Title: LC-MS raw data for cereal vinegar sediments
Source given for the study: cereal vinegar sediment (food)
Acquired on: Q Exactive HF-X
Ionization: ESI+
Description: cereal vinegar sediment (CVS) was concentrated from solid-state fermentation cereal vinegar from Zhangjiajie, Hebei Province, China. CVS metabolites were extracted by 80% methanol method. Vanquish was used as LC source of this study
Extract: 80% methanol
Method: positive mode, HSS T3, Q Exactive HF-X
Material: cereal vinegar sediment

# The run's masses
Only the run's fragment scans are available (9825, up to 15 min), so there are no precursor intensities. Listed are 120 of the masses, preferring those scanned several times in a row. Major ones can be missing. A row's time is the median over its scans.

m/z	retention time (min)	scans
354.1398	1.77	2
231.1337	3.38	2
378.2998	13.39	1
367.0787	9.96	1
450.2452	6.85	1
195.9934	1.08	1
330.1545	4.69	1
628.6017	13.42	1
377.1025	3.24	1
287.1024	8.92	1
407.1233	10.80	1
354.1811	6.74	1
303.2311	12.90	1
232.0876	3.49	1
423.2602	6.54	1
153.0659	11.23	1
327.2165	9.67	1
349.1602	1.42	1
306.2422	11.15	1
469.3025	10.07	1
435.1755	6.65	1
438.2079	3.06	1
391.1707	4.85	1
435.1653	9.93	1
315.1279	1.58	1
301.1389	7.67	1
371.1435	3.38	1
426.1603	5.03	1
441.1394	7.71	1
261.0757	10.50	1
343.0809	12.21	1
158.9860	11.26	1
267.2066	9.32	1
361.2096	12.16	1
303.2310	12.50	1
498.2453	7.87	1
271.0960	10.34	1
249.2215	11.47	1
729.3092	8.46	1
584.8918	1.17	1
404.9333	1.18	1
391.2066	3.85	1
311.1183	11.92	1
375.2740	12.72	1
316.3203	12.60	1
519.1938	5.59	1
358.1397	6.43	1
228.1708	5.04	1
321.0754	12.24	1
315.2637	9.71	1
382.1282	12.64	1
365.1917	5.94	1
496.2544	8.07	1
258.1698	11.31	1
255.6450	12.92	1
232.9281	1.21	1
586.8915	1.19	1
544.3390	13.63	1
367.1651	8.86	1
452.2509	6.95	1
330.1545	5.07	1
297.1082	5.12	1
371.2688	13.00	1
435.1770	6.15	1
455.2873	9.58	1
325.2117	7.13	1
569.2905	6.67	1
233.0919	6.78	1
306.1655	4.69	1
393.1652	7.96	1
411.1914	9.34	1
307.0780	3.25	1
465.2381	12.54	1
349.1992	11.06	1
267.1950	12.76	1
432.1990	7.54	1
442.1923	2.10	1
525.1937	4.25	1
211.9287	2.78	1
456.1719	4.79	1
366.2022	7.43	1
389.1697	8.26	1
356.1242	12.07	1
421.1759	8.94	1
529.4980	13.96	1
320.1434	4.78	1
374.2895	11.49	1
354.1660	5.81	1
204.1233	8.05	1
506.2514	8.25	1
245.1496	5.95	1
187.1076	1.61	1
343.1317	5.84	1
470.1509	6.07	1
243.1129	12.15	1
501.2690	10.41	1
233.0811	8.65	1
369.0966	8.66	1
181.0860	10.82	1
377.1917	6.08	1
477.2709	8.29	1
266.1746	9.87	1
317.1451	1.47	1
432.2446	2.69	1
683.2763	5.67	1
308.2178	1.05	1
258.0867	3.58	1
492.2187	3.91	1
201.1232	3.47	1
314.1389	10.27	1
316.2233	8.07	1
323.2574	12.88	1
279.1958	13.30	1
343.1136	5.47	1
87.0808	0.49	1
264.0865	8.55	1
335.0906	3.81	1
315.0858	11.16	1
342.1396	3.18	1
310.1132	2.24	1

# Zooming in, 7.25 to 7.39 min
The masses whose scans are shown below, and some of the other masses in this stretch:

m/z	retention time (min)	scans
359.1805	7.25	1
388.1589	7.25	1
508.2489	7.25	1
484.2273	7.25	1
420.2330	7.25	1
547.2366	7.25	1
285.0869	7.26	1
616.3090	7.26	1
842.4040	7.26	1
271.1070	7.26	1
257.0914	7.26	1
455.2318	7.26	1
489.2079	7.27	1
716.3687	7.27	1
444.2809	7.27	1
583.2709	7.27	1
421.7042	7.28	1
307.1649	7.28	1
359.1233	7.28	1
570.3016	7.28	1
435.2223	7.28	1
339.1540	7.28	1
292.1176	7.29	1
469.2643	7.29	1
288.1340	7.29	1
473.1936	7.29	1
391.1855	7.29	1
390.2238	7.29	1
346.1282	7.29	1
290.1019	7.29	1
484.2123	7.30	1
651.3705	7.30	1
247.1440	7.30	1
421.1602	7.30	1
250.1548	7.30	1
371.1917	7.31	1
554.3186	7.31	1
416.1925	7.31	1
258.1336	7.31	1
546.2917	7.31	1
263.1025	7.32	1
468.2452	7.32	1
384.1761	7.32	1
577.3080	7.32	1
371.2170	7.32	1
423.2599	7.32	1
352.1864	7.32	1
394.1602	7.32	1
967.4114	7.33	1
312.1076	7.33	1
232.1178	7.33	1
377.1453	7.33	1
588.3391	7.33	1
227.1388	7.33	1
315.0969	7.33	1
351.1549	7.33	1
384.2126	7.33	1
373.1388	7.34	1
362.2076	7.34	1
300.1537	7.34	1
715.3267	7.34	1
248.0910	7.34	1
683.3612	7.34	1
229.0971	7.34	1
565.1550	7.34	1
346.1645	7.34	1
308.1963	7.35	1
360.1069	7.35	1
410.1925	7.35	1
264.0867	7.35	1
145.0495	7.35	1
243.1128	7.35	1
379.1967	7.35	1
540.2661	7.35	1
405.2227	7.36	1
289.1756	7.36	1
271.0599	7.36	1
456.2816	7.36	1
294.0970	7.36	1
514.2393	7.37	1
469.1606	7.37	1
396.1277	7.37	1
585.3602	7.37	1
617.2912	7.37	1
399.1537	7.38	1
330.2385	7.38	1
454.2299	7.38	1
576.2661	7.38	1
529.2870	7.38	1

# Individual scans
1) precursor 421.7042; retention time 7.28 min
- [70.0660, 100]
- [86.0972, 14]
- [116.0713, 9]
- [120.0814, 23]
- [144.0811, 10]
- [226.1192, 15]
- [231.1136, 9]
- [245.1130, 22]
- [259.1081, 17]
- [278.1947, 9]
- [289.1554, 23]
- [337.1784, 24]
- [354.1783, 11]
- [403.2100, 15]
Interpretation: By mass alone: 144.0811 C10H10N+, 120.0814 C8H10N+, 116.0713 C5H10NO2+, 86.0972 C5H12N+, 70.0660 C4H8N+. Possible markers: 120.0814 (phenylalanine immonium), 70.0660 (proline immonium).

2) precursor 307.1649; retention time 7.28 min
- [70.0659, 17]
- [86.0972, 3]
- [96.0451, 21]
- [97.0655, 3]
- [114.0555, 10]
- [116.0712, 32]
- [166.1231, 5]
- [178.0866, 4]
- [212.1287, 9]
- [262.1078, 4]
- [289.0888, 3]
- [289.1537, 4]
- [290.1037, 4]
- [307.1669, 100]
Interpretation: The ion is C16H23N2O4+. (p = 0.94). Class: Carboxylic acids and derivatives.
Annotated peaks: 70.0659 C4H8N+ | 86.0972 C5H12N+ | 96.0451 C5H6NO+ | 97.0655 C6H9O+ | 114.0555 C5H8NO2+ (loss of C11H15NO2) | 116.0712 C5H10NO2+ (loss of C11H13NO2) | 166.1231 C10H16NO+ (loss of C6H7NO3) | 178.0866 C10H12NO2+ (loss of C6H11NO2) | 212.1287 C11H18NO3+ (loss of C5H5NO) | 262.1078 C14H16NO4+ (loss of C2H7N) | 307.1669 C16H23N2O4+ (precursor)

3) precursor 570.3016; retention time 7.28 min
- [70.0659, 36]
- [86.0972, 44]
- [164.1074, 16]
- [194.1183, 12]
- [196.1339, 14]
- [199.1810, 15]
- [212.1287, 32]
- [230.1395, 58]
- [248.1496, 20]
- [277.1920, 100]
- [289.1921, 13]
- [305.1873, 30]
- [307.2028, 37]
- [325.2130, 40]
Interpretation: Tentative formulas, best first: C27H44N3O10+, score 0.17. By mass alone: 86.0972 C5H12N+, 70.0659 C4H8N+. Possible markers: 86.0972 (leucine or isoleucine immonium), 70.0659 (proline immonium).

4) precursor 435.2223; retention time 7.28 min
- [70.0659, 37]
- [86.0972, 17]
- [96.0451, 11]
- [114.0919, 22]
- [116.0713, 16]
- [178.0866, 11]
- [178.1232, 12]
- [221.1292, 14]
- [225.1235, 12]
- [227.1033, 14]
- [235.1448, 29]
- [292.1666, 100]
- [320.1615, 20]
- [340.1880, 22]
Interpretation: By mass alone: 116.0713 C5H10NO2+, 114.0919 C6H12NO+, 96.0451 C5H6NO+, 86.0972 C5H12N+, 70.0659 C4H8N+. Possible markers: 86.0972 (leucine or isoleucine immonium), 70.0659 (proline immonium).

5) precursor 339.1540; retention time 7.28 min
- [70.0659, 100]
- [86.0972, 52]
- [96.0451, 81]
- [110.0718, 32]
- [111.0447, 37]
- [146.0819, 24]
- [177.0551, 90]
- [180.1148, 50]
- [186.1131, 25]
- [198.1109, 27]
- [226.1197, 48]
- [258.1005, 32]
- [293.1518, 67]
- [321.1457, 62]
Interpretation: Ion formula probably C16H23N2O6+. This ion alone may not settle the call. (p = 0.54).
Annotated peaks: 70.0659 C4H8N+ | 86.0972 C5H12N+ | 96.0451 C5H6NO+ | 111.0447 C6H7O2+ | 146.0819 C6H12NO3+ (loss of C10H11NO3) | 177.0551 C10H9O3+ (loss of C6H14N2O3) | 180.1148 C11H16O2+• | 186.1131 C9H16NO3+ (loss of C7H7NO3) | 258.1005 C14H14N2O3+• | 293.1518 C15H21N2O4+ (loss of CH2O2) | 321.1457 C16H21N2O5+ (loss of H2O)

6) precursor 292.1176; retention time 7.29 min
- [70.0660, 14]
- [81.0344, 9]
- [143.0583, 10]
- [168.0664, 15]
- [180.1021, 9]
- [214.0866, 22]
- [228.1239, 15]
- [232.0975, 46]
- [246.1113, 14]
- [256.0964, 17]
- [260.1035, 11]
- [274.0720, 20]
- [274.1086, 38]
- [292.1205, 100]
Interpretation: The ion is C15H18NO5+. This scan alone may not settle the call. (p = 0.95).
Annotated peaks: 70.0660 C4H8N+ | 81.0344 C5H5O+ | 168.0664 C8H10NO3+ (loss of C7H8O2) | 180.1021 C10H14NO2+ (loss of C5H4O3) | 214.0866 C13H12NO2+ (loss of C2H6O3) | 232.0975 C13H14NO3+ (loss of C2H4O2) | 274.1086 C15H16NO4+ (loss of H2O) | 292.1205 C15H18NO5+ (precursor)

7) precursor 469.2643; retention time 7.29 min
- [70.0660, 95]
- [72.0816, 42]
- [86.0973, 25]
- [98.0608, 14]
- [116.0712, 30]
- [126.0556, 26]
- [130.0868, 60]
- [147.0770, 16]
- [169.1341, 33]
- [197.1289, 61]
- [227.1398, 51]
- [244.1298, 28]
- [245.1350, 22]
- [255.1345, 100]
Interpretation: By mass alone: 169.1341 C9H17N2O+, 147.0770 C5H11N2O3+, 130.0868 C6H12NO2+, 126.0556 C6H8NO2+, 116.0712 C5H10NO2+, 98.0608 C5H8NO+, 86.0973 C5H12N+, 72.0816 C4H10N+, 70.0660 C4H8N+. Possible markers: 86.0973 (leucine or isoleucine immonium), 70.0660 (proline immonium).

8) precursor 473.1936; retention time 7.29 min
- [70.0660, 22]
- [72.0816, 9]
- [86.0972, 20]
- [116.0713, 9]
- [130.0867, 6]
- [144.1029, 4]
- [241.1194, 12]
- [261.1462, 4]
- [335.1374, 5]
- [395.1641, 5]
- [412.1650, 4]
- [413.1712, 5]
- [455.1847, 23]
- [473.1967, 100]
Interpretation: Tentative formulas, best first: C24H29N2O8+, score 0.45. Precursor loses H2O to 455.1847. By mass alone: 144.1029 C7H14NO2+, 130.0867 C6H12NO2+, 116.0713 C5H10NO2+, 86.0972 C5H12N+, 72.0816 C4H10N+, 70.0660 C4H8N+. Possible markers: 86.0972 (leucine or isoleucine immonium), 70.0660 (proline immonium).

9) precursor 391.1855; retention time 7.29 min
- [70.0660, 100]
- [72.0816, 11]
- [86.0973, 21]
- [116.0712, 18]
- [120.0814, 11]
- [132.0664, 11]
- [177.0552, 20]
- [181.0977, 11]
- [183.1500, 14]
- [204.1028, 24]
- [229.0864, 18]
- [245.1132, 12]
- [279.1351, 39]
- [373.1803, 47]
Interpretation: By mass alone: 132.0664 C5H10NO3+, 120.0814 C8H10N+, 116.0712 C5H10NO2+, 86.0973 C5H12N+, 72.0816 C4H10N+, 70.0660 C4H8N+. Possible markers: 86.0973 (leucine or isoleucine immonium), 70.0660 (proline immonium).

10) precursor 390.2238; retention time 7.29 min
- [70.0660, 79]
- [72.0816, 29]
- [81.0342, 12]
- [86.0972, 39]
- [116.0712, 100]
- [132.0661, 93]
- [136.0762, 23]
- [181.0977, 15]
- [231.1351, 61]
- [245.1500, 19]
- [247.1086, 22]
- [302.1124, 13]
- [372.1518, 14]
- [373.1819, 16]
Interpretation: Ion formula probably C17H32N3O7+. This ion alone may not settle the call. (p = 0.65).
Annotated peaks: 70.0660 C4H8N+ | 72.0816 C4H10N+ | 81.0342 C5H5O+ | 86.0972 C5H12N+ | 116.0712 C5H10NO2+ | 132.0661 C5H10NO3+ | 136.0762 C8H10NO+ | 181.0977 C9H13N2O2+ | 231.1351 C10H19N2O4+ (loss of C7H13NO3) | 245.1500 C11H21N2O4+ (loss of C6H11NO3) | 302.1124 C12H18N2O7+•

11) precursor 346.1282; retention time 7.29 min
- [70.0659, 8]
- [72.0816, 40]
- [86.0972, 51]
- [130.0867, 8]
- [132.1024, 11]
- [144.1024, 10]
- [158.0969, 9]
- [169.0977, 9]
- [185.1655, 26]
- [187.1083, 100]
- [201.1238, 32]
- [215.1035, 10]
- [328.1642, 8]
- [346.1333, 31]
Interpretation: By mass alone: 169.0977 C8H13N2O2+, 158.0969 C11H12N+, 144.1024 C7H14NO2+, 132.1024 C6H14NO2+, 130.0867 C6H12NO2+, 86.0972 C5H12N+, 72.0816 C4H10N+, 70.0659 C4H8N+. Possible markers: 86.0972 (leucine or isoleucine immonium).

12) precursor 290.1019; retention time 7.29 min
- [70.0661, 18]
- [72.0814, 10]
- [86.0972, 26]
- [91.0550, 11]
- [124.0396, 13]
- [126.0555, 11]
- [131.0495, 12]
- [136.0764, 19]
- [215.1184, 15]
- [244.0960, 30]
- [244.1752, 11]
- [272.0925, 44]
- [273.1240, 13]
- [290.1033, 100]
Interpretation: The ion is C15H16NO5+. (p = 0.95).
Annotated peaks: 70.0661 C4H8N+ | 72.0814 C4H10N+ | 91.0550 C7H7+ (loss of C8H9NO5) | 124.0396 C6H6NO2+ (loss of C9H10O3) | 126.0555 C6H8NO2+ (loss of C9H8O3) | 131.0495 C9H7O+ (loss of C6H9NO4) | 136.0764 C8H10NO+ (loss of C7H6O4) | 272.0925 C15H14NO4+ (loss of H2O) | 290.1033 C15H16NO5+ (precursor)
Possible structures for C15H15NO5 [M+H]+ (probability): Actiketal, Cc1cc(C)c2c(c1)C(=O)C(O)(C1CC(=O)N=C(O)C1)O2: 0.15 | not listed: 0.85

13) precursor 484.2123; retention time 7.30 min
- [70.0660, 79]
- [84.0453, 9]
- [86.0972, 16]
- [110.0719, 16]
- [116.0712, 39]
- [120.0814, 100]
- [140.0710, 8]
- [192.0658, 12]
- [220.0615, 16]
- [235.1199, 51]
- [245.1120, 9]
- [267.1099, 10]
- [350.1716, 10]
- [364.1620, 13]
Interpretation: By mass alone: 140.0710 C7H10NO2+, 120.0814 C8H10N+, 116.0712 C5H10NO2+, 110.0719 C5H8N3+, 86.0972 C5H12N+, 84.0453 C4H6NO+, 70.0660 C4H8N+. Possible markers: 120.0814 (phenylalanine immonium), 110.0719 (histidine immonium), 86.0972 (leucine or isoleucine immonium).

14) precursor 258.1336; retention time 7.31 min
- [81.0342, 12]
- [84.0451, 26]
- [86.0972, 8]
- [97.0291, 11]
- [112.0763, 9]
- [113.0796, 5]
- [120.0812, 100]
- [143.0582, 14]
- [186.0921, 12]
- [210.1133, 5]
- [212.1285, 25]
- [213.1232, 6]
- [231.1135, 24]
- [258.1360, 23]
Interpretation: The ion is C12H20NO5+. (p = 0.97).
Annotated peaks: 81.0342 C5H5O+ (loss of C7H15NO4) | 84.0451 C4H6NO+ (loss of C8H14O4) | 86.0972 C5H12N+ (loss of C7H8O5) | 97.0291 C5H5O2+ (loss of C7H15NO3) | 112.0763 C6H10NO+ (loss of C6H10O4) | 120.0812 C8H10N+ (loss of C4H10O5) | 186.0921 C12H12NO+ | 210.1133 C11H16NO3+ (loss of CH4O2) | 212.1285 C11H18NO3+ (loss of CH2O2) | 258.1360 C12H20NO5+ (precursor)

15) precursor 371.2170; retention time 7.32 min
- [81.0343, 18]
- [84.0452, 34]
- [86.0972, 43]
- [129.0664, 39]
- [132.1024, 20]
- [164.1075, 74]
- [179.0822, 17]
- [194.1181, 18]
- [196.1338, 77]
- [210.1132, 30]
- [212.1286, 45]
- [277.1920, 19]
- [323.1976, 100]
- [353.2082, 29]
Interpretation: The ion is C18H31N2O6+. (p = 0.99).
Annotated peaks: 81.0343 C5H5O+ | 84.0452 C4H6NO+ | 86.0972 C5H12N+ | 129.0664 C5H9N2O2+ | 132.1024 C6H14NO2+ | 164.1075 C10H14NO+ | 179.0822 C9H11N2O2+ (loss of C9H20O4) | 194.1181 C11H16NO2+ (loss of C7H15NO4) | 196.1338 C11H18NO2+ (loss of C7H13NO4) | 210.1132 C11H16NO3+ (loss of C7H15NO3) | 212.1286 C11H18NO3+ (loss of C7H13NO3) | 277.1920 C16H25N2O2+ (loss of C2H6O4) | 323.1976 C17H27N2O4+ (loss of CH4O2) | 353.2082 C18H29N2O5+ (loss of H2O)

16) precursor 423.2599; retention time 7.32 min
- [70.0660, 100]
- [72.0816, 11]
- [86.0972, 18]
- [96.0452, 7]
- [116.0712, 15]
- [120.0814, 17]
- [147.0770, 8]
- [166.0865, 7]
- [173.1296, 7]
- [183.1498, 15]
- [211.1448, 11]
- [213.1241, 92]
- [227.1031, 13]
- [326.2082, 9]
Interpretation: C21H35N4O5+; most likely C21H34N4O5 as [M+H]+. No structure assigned. (p = 1.00). Class: Polypeptides.
Annotated peaks: 70.0660 C4H8N+ | 72.0816 C4H10N+ | 86.0972 C5H12N+ | 96.0452 C5H6NO+ | 116.0712 C5H10NO2+ | 120.0814 C8H10N+ | 147.0770 C5H11N2O3+ | 166.0865 C9H12NO2+ | 173.1296 C8H17N2O2+ | 183.1498 C10H19N2O+ | 211.1448 C11H19N2O2+ | 213.1241 C10H17N2O3+ | 227.1031 C10H15N2O4+ (loss of C11H20N2O) | 326.2082 C16H28N3O4+ (loss of C5H7NO)

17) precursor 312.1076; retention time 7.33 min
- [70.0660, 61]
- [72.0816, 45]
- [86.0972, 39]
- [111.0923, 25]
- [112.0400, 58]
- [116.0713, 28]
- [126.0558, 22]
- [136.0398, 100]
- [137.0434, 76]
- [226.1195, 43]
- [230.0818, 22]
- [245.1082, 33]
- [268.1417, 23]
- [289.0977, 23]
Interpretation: Ion formula probably C14H18NO7+. (p = 0.59).
Annotated peaks: 70.0660 C4H8N+ | 72.0816 C4H10N+ | 86.0972 C5H12N+ | 112.0400 C5H6NO2+ | 116.0713 C5H10NO2+ (loss of C9H8O5) | 126.0558 C6H8NO2+ (loss of C8H10O5) | 136.0398 C7H6NO2+ (loss of C7H12O5) | 230.0818 C13H12NO3+

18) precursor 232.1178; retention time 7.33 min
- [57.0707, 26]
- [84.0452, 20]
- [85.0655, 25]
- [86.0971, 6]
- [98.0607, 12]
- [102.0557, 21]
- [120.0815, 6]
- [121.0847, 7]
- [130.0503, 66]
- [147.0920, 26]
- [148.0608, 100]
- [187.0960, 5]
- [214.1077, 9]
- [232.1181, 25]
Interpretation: C10H18NO5+; most likely C10H17NO5 as [M+H]+. No structure assigned. (p = 1.00). Class: Carboxylic acids and derivatives.
Annotated peaks: 57.0707 C4H9+ (loss of C6H9NO5) | 84.0452 C4H6NO+ (loss of C6H12O4) | 85.0655 C5H9O+ (loss of C5H9NO4) | 86.0971 C5H12N+ (loss of C5H6O5) | 98.0607 C5H8NO+ (loss of C5H10O4) | 102.0557 C4H8NO2+ (loss of C6H10O3) | 120.0815 C8H10N+ | 130.0503 C5H8NO3+ (loss of C5H10O2) | 148.0608 C5H10NO4+ (loss of C5H8O) | 214.1077 C10H16NO4+ (loss of H2O) | 232.1181 C10H18NO5+ (precursor)

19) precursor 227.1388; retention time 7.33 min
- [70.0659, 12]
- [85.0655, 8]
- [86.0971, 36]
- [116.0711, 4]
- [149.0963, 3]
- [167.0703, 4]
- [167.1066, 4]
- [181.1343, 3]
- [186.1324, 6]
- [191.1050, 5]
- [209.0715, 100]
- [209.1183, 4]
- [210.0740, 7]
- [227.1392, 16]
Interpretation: C11H19N2O3+; most likely C11H18N2O3 as [M+H]+. No structure assigned.

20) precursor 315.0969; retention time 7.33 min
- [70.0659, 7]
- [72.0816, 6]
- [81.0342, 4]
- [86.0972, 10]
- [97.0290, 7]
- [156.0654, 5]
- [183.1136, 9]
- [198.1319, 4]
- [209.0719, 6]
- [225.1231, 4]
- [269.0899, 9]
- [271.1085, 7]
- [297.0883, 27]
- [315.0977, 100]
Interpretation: Ion formula probably C16H15N2O5+. (p = 0.72).
Annotated peaks: 70.0659 C4H8N+ | 81.0342 C5H5O+ | 97.0290 C5H5O2+ | 156.0654 C7H10NO3+ (loss of C9H5NO2) | 209.0719 C13H9N2O+ (loss of C3H6O4) | 271.1085 C15H15N2O3+ (loss of CO2) | 297.0883 C16H13N2O4+ (loss of H2O) | 315.0977 C16H15N2O5+ (precursor)

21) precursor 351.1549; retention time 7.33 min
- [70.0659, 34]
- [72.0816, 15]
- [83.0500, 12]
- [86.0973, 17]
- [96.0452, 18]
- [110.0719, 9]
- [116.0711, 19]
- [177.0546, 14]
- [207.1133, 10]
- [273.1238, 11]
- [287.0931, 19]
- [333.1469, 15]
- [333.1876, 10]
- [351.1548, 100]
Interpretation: Ion formula probably C17H23N2O6+. (p = 0.86).
Annotated peaks: 70.0659 C4H8N+ | 72.0816 C4H10N+ | 83.0500 C5H7O+ | 86.0973 C5H12N+ | 96.0452 C5H6NO+ | 116.0711 C5H10NO2+ | 177.0546 C10H9O3+ (loss of C7H14N2O3) | 207.1133 C11H15N2O2+ (loss of C6H8O4) | 273.1238 C15H17N2O3+ (loss of C2H6O3) | 287.0931 C16H15O5+ | 333.1469 C17H21N2O5+ (loss of H2O) | 351.1548 C17H23N2O6+ (precursor)

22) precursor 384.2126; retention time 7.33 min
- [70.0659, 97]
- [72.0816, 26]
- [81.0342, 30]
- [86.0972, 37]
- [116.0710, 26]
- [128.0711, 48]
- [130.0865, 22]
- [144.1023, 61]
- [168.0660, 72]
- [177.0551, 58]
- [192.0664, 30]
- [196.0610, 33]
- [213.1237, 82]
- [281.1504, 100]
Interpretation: C18H30N3O6+; most likely C18H29N3O6 as [M+H]+. No structure assigned. (p = 0.72).
Annotated peaks: 70.0659 C4H8N+ | 72.0816 C4H10N+ | 81.0342 C5H5O+ | 86.0972 C5H12N+ | 116.0710 C5H10NO2+ | 128.0711 C6H10NO2+ | 130.0865 C6H12NO2+ | 144.1023 C7H14NO2+ | 168.0660 C8H10NO3+ | 177.0551 C10H9O3+ | 192.0664 C10H10NO3+ (loss of C8H20N2O3) | 196.0610 C9H10NO4+ (loss of C9H20N2O2) | 213.1237 C10H17N2O3+ (loss of C8H13NO3) | 281.1504 C14H21N2O4+ (loss of C4H9NO2)

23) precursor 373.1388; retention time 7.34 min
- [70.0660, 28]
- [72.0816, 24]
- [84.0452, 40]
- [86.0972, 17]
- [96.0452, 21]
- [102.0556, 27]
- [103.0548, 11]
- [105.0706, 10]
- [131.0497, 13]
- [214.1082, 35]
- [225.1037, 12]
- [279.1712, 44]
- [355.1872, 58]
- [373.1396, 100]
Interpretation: Ion formula probably C17H22N2NaO6+. This ion alone may not settle the call. (p = 0.74).
Annotated peaks: 70.0660 C4H8N+ | 72.0816 C4H10N+ | 84.0452 C4H6NO+ | 86.0972 C5H12N+ | 96.0452 C5H6NO+ | 102.0556 C4H8NO2+ | 103.0548 C8H7+ | 105.0706 C8H9+ | 131.0497 C9H7O+ | 214.1082 C10H16NO4+ (loss of C7H6NNaO2) | 225.1037 C14H13N2O+ | 373.1396 C17H22N2NaO6+ (precursor)

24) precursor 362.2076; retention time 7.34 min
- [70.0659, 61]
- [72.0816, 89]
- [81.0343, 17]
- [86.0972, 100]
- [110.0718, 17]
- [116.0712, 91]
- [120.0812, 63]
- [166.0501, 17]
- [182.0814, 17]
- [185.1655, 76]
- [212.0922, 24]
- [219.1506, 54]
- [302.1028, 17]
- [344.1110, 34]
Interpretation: [M+H]+ of C19H27N3O4; a weak lead is Val-Phe-Pro, CC(C)C(N)C(=O)NC(Cc1ccccc1)C(=O)N1CCCC1C(=O)O or something close to it. (p = 0.50). Class: Carboxylic acids and derivatives.
Annotated peaks: 70.0659 C4H8N+ | 72.0816 C4H10N+ | 81.0343 C5H5O+ | 86.0972 C5H12N+ | 110.0718 C5H8N3+ | 116.0712 C5H10NO2+ | 120.0812 C8H10N+ | 166.0501 C8H8NO3+ (loss of C11H20N2O) | 182.0814 C9H12NO3+ (loss of C10H16N2O) | 185.1655 C10H21N2O+ (loss of C9H7NO3) | 212.0922 C10H14NO4+ (loss of C9H14N2) | 219.1506 C13H19N2O+ (loss of C6H9NO3)
Possible structures for C19H27N3O4 [M+H]+ (probability): Val-Phe-Pro, CC(C)C(N)C(=O)NC(Cc1ccccc1)C(=O)N1CCCC1C(=O)O: 0.43 | not listed: 0.57

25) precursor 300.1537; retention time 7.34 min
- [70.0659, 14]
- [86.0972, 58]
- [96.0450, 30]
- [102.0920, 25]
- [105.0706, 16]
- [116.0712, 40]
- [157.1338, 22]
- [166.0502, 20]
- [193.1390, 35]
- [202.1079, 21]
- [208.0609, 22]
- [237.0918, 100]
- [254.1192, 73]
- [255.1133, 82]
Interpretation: By mass alone: 116.0712 C5H10NO2+, 105.0706 C8H9+, 102.0920 C5H12NO+, 96.0450 C5H6NO+, 86.0972 C5H12N+, 70.0659 C4H8N+. Possible markers: 86.0972 (leucine or isoleucine immonium).

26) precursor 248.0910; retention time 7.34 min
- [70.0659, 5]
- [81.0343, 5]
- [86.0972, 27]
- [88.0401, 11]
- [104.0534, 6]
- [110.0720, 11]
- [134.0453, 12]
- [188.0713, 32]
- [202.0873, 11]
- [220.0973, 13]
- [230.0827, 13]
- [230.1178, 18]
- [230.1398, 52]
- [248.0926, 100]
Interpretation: Ion formula probably C13H14NO4+. May be an in-source fragment.

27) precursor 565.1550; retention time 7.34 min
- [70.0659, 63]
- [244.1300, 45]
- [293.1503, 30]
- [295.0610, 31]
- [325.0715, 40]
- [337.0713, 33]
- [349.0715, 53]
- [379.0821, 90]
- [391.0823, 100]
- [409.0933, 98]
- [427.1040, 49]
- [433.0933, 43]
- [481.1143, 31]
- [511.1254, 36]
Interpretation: Precursor loses 3 H2O to 511.1254. By mass alone: 70.0659 C4H8N+. Possible markers: 70.0659 (proline immonium).

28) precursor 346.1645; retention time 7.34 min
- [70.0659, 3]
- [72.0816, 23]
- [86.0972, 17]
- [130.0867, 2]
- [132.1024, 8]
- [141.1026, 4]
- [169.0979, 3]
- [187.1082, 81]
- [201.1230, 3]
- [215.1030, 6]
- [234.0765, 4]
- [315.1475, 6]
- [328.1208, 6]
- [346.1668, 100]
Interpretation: By mass alone: 132.1024 C6H14NO2+, 86.0972 C5H12N+, 72.0816 C4H10N+. Possible markers: 86.0972 (leucine or isoleucine immonium).

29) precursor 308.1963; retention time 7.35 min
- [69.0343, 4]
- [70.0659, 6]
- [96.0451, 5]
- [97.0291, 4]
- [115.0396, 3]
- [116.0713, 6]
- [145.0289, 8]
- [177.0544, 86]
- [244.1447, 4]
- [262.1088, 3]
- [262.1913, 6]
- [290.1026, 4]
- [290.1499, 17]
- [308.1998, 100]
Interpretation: Ion formula probably C16H26N3O3+. (p = 0.72).
Annotated peaks: 69.0343 C4H5O+ | 70.0659 C4H8N+ | 96.0451 C5H6NO+ | 97.0291 C5H5O2+ | 116.0713 C5H10NO2+ (loss of C11H16N2O) | 145.0289 C9H5O2+ | 177.0544 C8H7N3O2+• | 244.1447 C14H18N3O+ | 308.1998 C16H26N3O3+ (precursor)

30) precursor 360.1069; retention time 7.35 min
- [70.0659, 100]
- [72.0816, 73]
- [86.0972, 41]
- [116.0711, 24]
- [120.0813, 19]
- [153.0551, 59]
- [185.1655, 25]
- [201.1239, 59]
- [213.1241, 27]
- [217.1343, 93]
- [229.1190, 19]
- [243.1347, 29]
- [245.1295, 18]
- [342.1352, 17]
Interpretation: By mass alone: 153.0551 C8H9O3+, 120.0813 C8H10N+, 116.0711 C5H10NO2+, 86.0972 C5H12N+, 72.0816 C4H10N+, 70.0659 C4H8N+. Possible markers: 120.0813 (phenylalanine immonium), 86.0972 (leucine or isoleucine immonium), 70.0659 (proline immonium).

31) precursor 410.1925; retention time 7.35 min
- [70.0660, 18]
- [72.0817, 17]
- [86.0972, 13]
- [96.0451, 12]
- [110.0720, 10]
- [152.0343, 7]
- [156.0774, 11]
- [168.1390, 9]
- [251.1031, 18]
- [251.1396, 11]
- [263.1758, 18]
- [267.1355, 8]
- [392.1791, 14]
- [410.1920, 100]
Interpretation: Tentative formulas, best first: C19H28N3O7+, score 0.86; C20H24N7O3+, score 0.08. The first would be C19H27N3O7 as [M+H]+. Assuming C19H28N3O7+: peaks explained: 267.1355 C13H19N2O4+, 263.1758 C15H23N2O2+, 251.1396 C13H19N2O3+, 251.1031 C12H15N2O4+, 168.1390 C10H18NO+, 156.0774 C6H10N3O2+, 152.0343 C7H6NO3+, 110.0720 C5H8N3+, 96.0451 C5H6NO+, 86.0972 C5H12N+, 72.0817 C4H10N+, 70.0660 C4H8N+.

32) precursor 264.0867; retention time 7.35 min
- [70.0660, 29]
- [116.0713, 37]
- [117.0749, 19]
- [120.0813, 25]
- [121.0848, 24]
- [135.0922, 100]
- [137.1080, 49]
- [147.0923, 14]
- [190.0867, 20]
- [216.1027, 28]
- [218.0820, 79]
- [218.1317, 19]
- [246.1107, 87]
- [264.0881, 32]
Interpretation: Ion formula probably C13H14NO5+. This scan alone may not settle the call.

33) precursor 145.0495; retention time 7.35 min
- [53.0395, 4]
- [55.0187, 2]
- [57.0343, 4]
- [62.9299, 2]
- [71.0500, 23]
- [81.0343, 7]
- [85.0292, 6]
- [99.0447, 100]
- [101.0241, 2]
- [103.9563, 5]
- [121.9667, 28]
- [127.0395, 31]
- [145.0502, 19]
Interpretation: The ion is C6H9O4+. (p = 1.00).
Annotated peaks: 71.0500 C4H7O+ (loss of C2H2O3) | 81.0343 C5H5O+ (loss of CH2O2 + H2O) | 85.0292 C4H5O2+ (loss of C2H4O2) | 99.0447 C5H7O2+ (loss of CH2O2) | 127.0395 C6H7O3+ (loss of H2O) | 145.0502 C6H9O4+ (precursor)

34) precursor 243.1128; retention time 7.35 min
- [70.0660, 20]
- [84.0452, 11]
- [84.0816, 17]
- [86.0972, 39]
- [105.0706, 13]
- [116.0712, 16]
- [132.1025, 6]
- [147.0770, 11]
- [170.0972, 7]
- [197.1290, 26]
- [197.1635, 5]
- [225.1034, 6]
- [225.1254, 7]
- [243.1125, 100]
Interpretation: The ion is C14H15N2O2+.

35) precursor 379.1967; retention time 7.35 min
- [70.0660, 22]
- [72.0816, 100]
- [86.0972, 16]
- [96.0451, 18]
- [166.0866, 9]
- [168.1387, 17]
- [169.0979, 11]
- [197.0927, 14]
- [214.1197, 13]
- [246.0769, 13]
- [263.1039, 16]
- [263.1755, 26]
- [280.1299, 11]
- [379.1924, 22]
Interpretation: Tentative formulas, best first: C18H27N4O5+, score 0.45. By mass alone: 169.0979 C8H13N2O2+, 96.0451 C5H6NO+, 86.0972 C5H12N+, 72.0816 C4H10N+, 70.0660 C4H8N+. Possible markers: 86.0972 (leucine or isoleucine immonium), 70.0660 (proline immonium).

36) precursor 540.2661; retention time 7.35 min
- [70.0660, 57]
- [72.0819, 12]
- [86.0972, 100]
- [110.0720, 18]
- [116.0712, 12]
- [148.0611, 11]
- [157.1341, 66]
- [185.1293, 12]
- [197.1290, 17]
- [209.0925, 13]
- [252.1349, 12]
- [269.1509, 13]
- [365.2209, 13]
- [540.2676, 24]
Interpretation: C24H38N5O9+; most likely C24H37N5O9 as [M+H]+. No structure assigned. (p = 0.82).
Annotated peaks: 70.0660 C4H8N+ | 72.0819 C4H10N+ | 86.0972 C5H12N+ | 110.0720 C5H8N3+ | 116.0712 C5H10NO2+ | 148.0611 C5H10NO4+ | 157.1341 C8H17N2O+ | 185.1293 C9H17N2O2+ | 197.1290 C10H17N2O2+ | 209.0925 C10H13N2O3+ | 252.1349 C12H18N3O3+ | 269.1509 C13H21N2O4+ | 365.2209 C18H29N4O4+ (loss of C6H9NO5) | 540.2676 C24H38N5O9+ (precursor)

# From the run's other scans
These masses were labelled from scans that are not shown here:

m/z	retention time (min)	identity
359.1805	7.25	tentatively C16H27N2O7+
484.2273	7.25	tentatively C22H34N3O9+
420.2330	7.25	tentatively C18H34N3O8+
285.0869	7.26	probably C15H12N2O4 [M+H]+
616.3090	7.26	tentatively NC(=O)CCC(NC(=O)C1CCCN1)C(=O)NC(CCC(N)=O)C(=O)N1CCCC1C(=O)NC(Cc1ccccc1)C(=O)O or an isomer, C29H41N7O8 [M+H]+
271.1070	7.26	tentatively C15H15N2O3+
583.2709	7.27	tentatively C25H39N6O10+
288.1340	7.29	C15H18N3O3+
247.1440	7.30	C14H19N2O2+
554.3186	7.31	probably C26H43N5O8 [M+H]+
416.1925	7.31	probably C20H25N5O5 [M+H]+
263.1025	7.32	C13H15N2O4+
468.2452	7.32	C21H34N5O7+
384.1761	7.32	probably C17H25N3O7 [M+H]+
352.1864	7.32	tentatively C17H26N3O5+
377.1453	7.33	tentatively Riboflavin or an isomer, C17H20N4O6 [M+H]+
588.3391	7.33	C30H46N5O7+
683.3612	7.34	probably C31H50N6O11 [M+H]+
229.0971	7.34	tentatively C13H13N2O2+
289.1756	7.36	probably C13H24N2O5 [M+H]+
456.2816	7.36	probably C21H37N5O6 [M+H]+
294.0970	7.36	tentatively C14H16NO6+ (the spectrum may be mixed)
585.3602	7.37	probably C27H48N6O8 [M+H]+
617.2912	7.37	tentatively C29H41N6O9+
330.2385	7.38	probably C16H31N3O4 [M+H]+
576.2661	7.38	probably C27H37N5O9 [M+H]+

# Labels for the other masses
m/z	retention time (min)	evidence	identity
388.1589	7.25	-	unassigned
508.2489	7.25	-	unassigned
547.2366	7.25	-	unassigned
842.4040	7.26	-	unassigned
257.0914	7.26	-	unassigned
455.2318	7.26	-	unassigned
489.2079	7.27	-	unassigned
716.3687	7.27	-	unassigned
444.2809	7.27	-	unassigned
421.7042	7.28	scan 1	unassigned
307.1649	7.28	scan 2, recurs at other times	C16H23N2O4+ (perhaps background, or a peak's tail)
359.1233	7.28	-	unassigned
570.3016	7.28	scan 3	unassigned
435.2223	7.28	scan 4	unassigned
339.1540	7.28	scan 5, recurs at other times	tentatively C16H23N2O6+ (perhaps background, or a peak's tail)
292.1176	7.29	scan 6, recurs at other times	probably C15H18NO5+ (perhaps background, or a peak's tail)
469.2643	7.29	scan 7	unassigned
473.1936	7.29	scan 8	unassigned
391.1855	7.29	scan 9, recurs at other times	unassigned (perhaps background, or a peak's tail)
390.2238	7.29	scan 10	tentatively C17H32N3O7+
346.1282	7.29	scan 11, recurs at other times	unassigned (perhaps background, or a peak's tail)
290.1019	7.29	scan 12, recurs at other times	C15H16NO5+ (perhaps background, or a peak's tail)
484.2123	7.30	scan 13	unassigned
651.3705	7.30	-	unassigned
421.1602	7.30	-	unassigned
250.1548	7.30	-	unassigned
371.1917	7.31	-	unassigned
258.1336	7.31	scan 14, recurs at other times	C12H20NO5+ (perhaps background, or a peak's tail)
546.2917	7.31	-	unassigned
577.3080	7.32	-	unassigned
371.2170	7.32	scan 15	C18H31N2O6+
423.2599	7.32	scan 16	probably C21H34N4O5 [M+H]+
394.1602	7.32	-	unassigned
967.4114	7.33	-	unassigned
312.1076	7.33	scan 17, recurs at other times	tentatively C14H18NO7+ (perhaps background, or a peak's tail)
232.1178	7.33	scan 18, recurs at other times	probably C10H17NO5 [M+H]+ (perhaps background, or a peak's tail)
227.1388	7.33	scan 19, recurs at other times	probably C11H18N2O3 [M+H]+ (perhaps background, or a peak's tail)
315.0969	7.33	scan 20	tentatively C16H15N2O5+
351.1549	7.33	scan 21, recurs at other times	tentatively C17H23N2O6+ (perhaps background, or a peak's tail)
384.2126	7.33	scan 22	probably C18H29N3O6 [M+H]+
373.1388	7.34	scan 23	tentatively C17H22N2NaO6+
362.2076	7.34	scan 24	tentatively Val-Phe-Pro or an isomer, C19H27N3O4 [M+H]+
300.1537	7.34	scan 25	unassigned
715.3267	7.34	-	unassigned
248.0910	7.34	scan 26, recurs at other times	tentatively C13H14NO4+ (perhaps background, or a peak's tail)
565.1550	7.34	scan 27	unassigned
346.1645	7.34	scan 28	unassigned
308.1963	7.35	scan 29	tentatively C16H26N3O3+
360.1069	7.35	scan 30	unassigned
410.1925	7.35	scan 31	unassigned
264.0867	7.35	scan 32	tentatively C13H14NO5+
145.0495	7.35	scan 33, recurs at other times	C6H9O4+ (perhaps background, or a peak's tail)
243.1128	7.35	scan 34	probably C14H15N2O2+
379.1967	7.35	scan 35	unassigned
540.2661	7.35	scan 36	probably C24H37N5O9 [M+H]+
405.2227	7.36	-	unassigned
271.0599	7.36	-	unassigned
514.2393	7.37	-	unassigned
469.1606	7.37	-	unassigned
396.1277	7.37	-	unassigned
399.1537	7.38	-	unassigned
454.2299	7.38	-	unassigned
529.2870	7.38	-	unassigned